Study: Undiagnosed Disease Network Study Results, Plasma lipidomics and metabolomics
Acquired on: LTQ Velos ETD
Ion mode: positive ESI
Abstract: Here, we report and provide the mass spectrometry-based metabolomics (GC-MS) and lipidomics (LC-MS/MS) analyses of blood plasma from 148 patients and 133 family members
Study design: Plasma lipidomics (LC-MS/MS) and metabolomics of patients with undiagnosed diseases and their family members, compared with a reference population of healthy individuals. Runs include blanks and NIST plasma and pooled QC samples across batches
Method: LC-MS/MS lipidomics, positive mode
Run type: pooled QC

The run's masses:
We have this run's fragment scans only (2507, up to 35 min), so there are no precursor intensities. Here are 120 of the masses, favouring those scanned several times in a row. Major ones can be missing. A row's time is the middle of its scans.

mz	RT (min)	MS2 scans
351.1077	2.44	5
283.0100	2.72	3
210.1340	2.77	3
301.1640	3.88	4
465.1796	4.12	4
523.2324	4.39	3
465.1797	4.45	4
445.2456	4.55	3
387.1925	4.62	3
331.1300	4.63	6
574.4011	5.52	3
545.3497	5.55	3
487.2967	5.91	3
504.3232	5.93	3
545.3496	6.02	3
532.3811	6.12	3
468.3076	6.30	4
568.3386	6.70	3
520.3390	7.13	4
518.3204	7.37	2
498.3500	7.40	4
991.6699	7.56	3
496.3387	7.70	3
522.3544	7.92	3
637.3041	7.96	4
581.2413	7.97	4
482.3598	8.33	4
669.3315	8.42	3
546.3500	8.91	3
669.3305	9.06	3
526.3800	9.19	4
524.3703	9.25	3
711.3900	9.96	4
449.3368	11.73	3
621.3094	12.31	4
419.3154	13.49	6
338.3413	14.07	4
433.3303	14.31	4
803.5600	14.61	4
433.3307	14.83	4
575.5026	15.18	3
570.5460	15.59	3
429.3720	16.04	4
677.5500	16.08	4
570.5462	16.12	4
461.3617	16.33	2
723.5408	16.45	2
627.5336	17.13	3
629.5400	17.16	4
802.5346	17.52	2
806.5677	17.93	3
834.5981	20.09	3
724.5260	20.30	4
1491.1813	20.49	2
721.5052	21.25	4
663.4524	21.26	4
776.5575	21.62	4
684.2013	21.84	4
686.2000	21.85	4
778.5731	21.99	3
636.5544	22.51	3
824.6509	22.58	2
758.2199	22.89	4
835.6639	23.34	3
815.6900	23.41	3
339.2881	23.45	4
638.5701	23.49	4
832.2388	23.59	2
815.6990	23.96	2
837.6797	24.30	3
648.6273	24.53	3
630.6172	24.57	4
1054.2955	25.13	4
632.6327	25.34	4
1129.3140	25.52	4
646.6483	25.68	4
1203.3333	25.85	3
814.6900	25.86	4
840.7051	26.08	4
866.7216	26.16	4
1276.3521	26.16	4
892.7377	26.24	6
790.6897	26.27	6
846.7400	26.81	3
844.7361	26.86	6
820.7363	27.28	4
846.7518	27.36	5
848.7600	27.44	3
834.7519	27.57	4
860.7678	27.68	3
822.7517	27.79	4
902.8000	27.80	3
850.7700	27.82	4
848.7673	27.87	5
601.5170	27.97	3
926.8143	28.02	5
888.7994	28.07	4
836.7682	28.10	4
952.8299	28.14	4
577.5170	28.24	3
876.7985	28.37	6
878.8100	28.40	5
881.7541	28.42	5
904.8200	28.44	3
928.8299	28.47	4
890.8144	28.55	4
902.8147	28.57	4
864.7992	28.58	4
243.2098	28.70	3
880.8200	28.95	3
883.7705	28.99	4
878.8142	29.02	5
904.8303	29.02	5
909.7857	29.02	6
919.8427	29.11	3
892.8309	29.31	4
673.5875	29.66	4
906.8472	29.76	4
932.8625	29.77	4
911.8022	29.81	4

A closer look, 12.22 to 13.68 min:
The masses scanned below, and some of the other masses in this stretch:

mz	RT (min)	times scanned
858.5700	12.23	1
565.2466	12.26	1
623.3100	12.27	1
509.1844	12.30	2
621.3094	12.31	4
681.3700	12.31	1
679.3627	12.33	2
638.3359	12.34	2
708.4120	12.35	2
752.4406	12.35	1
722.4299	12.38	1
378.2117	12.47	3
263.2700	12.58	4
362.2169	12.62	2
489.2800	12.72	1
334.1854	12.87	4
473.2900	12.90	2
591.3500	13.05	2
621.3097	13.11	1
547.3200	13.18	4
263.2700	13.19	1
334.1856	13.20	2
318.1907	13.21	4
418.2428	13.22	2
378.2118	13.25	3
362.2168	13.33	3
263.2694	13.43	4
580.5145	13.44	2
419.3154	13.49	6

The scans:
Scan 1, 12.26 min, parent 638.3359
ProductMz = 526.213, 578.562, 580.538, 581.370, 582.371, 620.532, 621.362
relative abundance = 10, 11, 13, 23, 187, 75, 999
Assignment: Best ion formula, uncertain: C33H54NO7P2+. This ion alone may not settle the call. Much of the strong signal is not assigned to this ion.

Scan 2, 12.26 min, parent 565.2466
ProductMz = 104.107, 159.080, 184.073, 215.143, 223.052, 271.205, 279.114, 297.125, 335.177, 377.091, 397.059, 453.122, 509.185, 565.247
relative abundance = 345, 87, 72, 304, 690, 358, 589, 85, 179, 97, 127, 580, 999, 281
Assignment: Best ion formula, uncertain: C29H43O7P2+. (p = 0.58).
Annotated peaks:
  159.080 C11H11O+
  215.143 C15H19O+
  223.052 C11H12O3P+
  271.205 C19H27O+
  279.114 C15H20O3P+
  297.125 C15H22O4P+
  335.177 C19H28O3P+
  377.091 C15H23O7P2+
  397.059 C17H19O7P2+
  453.122 C21H27O7P2+
  509.185 C25H35O7P2+ (loss of C4H8)
  565.247 C29H43O7P2+ (precursor)

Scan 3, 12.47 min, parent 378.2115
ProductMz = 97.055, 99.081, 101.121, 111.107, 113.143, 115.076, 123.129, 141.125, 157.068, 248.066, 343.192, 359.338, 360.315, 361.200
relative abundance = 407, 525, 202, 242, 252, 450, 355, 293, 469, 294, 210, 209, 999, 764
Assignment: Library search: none. No formula scored well. Low-mass fragments fit 115.076 C6H11O2+, 99.081 C6H11O+.

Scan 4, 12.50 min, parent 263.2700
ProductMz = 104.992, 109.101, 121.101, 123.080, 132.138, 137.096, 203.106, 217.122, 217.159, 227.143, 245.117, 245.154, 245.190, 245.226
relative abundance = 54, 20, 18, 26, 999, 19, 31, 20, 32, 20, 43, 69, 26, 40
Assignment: Best ion formula, uncertain: C14H35N2O2+. (p = 0.74).
Annotated peaks:
  132.138 C7H18NO+

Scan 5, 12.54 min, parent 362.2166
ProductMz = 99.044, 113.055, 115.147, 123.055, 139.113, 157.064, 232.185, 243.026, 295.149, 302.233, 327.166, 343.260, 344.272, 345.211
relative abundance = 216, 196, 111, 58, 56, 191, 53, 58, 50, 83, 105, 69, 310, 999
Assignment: Composition C17H32NO7+; not identified further. This scan alone may not settle the call.

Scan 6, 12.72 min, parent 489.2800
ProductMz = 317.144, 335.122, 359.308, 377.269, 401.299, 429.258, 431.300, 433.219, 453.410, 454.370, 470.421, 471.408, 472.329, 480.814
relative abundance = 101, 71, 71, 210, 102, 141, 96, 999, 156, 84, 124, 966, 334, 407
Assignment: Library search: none. No formula scored well. Losses from the precursor: C4H8 to 433.219, C2H4O2 to 429.258.

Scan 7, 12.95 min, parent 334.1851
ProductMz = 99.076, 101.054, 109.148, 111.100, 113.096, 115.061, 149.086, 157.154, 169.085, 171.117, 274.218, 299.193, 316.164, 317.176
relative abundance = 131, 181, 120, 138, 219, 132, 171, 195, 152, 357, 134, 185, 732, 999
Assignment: Best ion formula, uncertain: C15H28NO7+. This scan alone may not settle the call.

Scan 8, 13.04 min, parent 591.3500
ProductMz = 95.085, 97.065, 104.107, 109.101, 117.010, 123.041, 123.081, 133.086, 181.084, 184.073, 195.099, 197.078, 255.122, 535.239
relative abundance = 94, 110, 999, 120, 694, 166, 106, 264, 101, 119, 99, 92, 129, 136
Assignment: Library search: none. No formula scored well. Low-mass fragments fit 133.086 C6H13O3+, 123.081 C8H11O+, 109.101 C8H13+, 104.107 C5H14NO+, 97.065 C6H9O+, 95.085 C7H11+.

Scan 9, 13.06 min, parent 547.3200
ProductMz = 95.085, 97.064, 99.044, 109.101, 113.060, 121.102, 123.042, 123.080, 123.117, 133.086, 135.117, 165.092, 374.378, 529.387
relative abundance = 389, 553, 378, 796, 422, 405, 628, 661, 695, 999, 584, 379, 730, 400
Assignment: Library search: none. No formula scored well. Low-mass fragments fit 135.117 C10H15+, 133.086 C6H13O3+, 123.117 C9H15+, 123.080 C8H11O+, 121.102 C9H13+, 113.060 C6H9O2+, 109.101 C8H13+, 99.044 C5H7O2+, 97.064 C6H9O+.

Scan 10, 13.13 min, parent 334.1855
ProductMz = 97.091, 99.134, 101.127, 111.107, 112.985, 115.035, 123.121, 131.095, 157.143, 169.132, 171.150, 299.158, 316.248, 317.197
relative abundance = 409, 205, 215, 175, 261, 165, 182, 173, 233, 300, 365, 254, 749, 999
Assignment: Composition C15H28NO7+; not identified further. This scan alone may not settle the call.

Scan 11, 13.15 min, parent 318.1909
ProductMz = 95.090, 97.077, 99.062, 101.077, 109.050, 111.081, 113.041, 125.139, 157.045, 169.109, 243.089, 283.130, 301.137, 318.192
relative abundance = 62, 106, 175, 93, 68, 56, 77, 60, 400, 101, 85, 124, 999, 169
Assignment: Composition C15H28NO6+; not identified further. This scan alone may not settle the call. Much of the strong signal is not assigned to this ion.

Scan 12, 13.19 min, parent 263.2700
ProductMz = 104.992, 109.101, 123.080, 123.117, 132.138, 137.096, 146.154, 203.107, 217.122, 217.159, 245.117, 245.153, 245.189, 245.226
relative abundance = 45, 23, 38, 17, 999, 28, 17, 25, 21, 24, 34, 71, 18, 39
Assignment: Best ion formula, uncertain: C14H35N2O2+. (p = 0.74).
Annotated peaks:
  132.138 C7H18NO+

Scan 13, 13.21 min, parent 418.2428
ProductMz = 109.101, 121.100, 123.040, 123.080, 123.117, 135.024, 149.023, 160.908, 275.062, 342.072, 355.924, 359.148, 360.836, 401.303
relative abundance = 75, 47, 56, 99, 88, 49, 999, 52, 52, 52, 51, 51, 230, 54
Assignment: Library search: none. No formula scored well. Low-mass fragments fit 123.080 C8H11O+, 109.101 C8H13+.

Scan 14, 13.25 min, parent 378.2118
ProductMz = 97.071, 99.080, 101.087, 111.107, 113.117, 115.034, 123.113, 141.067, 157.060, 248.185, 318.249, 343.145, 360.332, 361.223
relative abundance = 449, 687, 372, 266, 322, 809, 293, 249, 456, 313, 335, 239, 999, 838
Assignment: Best ion formula, uncertain: C17H32NO8+. This scan alone may not settle the call.

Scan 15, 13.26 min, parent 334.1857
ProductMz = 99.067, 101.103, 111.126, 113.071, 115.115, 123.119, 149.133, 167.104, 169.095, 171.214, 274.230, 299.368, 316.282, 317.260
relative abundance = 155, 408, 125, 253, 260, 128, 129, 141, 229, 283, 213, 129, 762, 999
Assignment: Composition C15H28NO7+; not identified further. This scan alone may not settle the call.

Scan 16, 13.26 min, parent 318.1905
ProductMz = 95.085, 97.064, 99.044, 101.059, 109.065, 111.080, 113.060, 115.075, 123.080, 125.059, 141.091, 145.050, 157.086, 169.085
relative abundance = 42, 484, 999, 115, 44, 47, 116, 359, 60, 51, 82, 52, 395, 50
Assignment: Likely formula C15H24O6 ([M+NH4]+, ion C15H28NO6+). (p = 0.87).
Annotated peaks:
  95.085 C7H11+
  97.064 C6H9O+
  99.044 C5H7O2+
  101.059 C5H9O2+
  109.065 C7H9O+
  111.080 C7H11O+
  113.060 C6H9O2+
  115.075 C6H11O2+
  123.080 C8H11O+
  125.059 C7H9O2+
  141.091 C8H13O2+
  145.050 C6H9O4+
  157.086 C8H13O3+
  169.085 C9H13O3+
Chance of each structure for C15H24O6 [M+NH4]+:
  CC=COC1C(C2COC(C)(C)O2)OC2OC(C)(C)OC21, p=0.11
  not listed, p=0.89

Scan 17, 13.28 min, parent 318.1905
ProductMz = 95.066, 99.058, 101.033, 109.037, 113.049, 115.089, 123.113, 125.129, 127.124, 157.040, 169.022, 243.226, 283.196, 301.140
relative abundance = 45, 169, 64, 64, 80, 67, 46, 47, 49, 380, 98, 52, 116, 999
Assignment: Composition C15H28NO6+; not identified further. This scan alone may not settle the call. Much of the strong signal is not assigned to this ion.

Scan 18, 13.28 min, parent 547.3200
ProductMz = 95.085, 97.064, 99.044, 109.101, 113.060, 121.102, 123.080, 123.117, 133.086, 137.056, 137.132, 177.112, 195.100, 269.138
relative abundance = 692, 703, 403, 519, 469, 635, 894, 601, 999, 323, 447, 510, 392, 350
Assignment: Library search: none. No formula scored well. Low-mass fragments fit 137.132 C10H17+, 133.086 C6H13O3+, 123.117 C9H15+, 123.080 C8H11O+, 121.102 C9H13+, 113.060 C6H9O2+, 109.101 C8H13+, 97.064 C6H9O+, 95.085 C7H11+.

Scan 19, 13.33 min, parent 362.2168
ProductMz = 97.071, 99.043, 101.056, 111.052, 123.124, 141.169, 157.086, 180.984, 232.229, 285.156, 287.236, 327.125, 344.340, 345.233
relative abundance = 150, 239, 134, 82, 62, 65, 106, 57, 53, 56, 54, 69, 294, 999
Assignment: Composition C17H32NO7+; not identified further. This scan alone may not settle the call.

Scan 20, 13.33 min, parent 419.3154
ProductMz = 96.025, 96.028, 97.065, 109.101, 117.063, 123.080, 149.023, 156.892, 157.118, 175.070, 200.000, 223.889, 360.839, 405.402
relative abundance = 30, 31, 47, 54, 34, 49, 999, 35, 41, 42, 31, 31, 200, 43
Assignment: Likely formula C26H42O4 ([M+H]+, ion C26H43O4+). (p = 0.84).
Annotated peaks:
  97.065 C6H9O+
  109.101 C8H13+
  123.080 C8H11O+
  149.023 C8H5O3+

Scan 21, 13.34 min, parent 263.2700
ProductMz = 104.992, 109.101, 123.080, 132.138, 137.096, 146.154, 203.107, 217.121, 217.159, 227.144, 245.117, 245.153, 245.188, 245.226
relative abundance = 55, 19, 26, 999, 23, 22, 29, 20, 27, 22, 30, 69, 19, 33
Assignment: Best ion formula, uncertain: C14H35N2O2+. (p = 0.74).
Annotated peaks:
  132.138 C7H18NO+

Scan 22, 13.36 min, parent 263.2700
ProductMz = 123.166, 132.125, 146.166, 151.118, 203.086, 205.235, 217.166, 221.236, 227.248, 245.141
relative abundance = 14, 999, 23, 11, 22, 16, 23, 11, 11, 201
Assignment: Best ion formula, uncertain: C14H35N2O2+. This scan alone may not settle the call. (p = 0.72)

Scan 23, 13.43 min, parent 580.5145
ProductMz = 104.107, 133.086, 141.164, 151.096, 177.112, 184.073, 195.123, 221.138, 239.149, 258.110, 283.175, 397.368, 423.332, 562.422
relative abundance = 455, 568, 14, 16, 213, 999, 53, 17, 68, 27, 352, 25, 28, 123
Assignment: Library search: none. Candidate ion formulas, none certain: C36H67N3NaO+, score 0.26. Low-mass fragments fit 133.086 C6H13O3+, 104.107 C5H14NO+.

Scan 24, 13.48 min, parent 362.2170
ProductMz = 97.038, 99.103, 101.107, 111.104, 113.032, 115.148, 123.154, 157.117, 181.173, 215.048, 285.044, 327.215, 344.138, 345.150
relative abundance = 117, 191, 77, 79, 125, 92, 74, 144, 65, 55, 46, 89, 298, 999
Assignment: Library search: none. No formula scored well. Low-mass fragments fit 115.148 C8H19+, 101.107 C5H13N2+.

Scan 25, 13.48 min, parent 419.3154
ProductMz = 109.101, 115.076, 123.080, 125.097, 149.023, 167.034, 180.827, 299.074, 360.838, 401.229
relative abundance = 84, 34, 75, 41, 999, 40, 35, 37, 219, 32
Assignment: Likely formula C26H42O4 ([M+H]+, ion C26H43O4+). (p = 0.85).
Annotated peaks:
  109.101 C8H13+
  123.080 C8H11O+
  125.097 C8H13O+
  149.023 C8H5O3+
  167.034 C8H7O4+

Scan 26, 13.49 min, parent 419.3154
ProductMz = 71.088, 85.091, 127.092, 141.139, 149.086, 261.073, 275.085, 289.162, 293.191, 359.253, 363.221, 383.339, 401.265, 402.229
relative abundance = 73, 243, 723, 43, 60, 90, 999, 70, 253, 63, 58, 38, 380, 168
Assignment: Best ion formula, uncertain: C26H43O4+. This scan alone may not settle the call. Much of the strong signal is not assigned to this ion.

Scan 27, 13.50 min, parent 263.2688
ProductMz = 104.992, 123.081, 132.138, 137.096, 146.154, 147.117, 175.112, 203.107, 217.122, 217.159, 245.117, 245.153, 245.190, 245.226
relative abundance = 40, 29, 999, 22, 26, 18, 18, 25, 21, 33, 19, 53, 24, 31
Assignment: Best ion formula, uncertain: C14H35N2O2+. (p = 0.74).
Annotated peaks:
  132.138 C7H18NO+

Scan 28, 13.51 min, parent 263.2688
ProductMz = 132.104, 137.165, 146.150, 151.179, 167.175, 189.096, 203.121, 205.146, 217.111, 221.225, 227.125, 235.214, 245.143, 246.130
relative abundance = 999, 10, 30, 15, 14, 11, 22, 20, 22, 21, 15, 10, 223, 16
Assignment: Best ion formula, uncertain: C14H35N2O2+. This scan alone may not settle the call. Much of the strong signal is not assigned to this ion.

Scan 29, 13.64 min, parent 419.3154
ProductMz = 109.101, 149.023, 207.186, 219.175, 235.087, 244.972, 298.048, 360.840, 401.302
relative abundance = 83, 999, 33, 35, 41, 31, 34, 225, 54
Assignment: Likely formula C26H42O4 ([M+H]+, ion C26H43O4+). (p = 0.85).
Annotated peaks:
  109.101 C8H13+
  149.023 C8H5O3+

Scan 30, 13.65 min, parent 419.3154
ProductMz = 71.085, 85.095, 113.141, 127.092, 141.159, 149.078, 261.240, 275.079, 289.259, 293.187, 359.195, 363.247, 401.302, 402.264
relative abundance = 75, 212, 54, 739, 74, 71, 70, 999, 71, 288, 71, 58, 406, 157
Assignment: Composition C26H43O4+; not identified further. This scan alone may not settle the call. Much of the strong signal is not assigned to this ion.

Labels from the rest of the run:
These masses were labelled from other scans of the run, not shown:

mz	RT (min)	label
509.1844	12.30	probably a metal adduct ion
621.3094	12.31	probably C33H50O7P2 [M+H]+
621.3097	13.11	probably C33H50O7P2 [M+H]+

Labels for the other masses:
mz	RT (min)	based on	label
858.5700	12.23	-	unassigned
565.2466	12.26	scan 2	tentatively C29H43O7P2+
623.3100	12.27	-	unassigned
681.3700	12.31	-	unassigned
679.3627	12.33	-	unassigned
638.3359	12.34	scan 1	tentatively C33H54NO7P2+ (the spectrum may be mixed)
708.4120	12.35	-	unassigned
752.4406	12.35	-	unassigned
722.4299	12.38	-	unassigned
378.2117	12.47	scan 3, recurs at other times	unassigned (perhaps background, or a peak's tail)
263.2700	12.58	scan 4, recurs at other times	tentatively C14H35N2O2+ (perhaps background, or a peak's tail)
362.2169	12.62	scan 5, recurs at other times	probably C17H32NO7+ (perhaps background, or a peak's tail)
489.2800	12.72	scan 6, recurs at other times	unassigned (perhaps background, or a peak's tail)
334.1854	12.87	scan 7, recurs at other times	tentatively C15H28NO7+ (perhaps background, or a peak's tail)
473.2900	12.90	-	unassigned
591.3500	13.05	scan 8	unassigned
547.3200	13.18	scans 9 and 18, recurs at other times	unassigned (perhaps background, or a peak's tail)
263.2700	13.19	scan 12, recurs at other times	tentatively C14H35N2O2+ (perhaps background, or a peak's tail)
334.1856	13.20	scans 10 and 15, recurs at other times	probably C15H28NO7+ (perhaps background, or a peak's tail)
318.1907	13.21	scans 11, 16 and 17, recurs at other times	probably C15H24O6 [M+NH4]+ (perhaps background, or a peak's tail)
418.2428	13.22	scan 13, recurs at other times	unassigned (perhaps background, or a peak's tail)
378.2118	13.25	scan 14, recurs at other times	tentatively C17H32NO8+ (perhaps background, or a peak's tail)
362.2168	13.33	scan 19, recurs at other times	probably C17H32NO7+ (perhaps background, or a peak's tail)
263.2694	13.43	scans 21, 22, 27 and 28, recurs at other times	tentatively C14H35N2O2+ (perhaps background, or a peak's tail)
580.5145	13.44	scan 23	unassigned
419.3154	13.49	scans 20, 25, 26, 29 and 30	probably C26H42O4 [M+H]+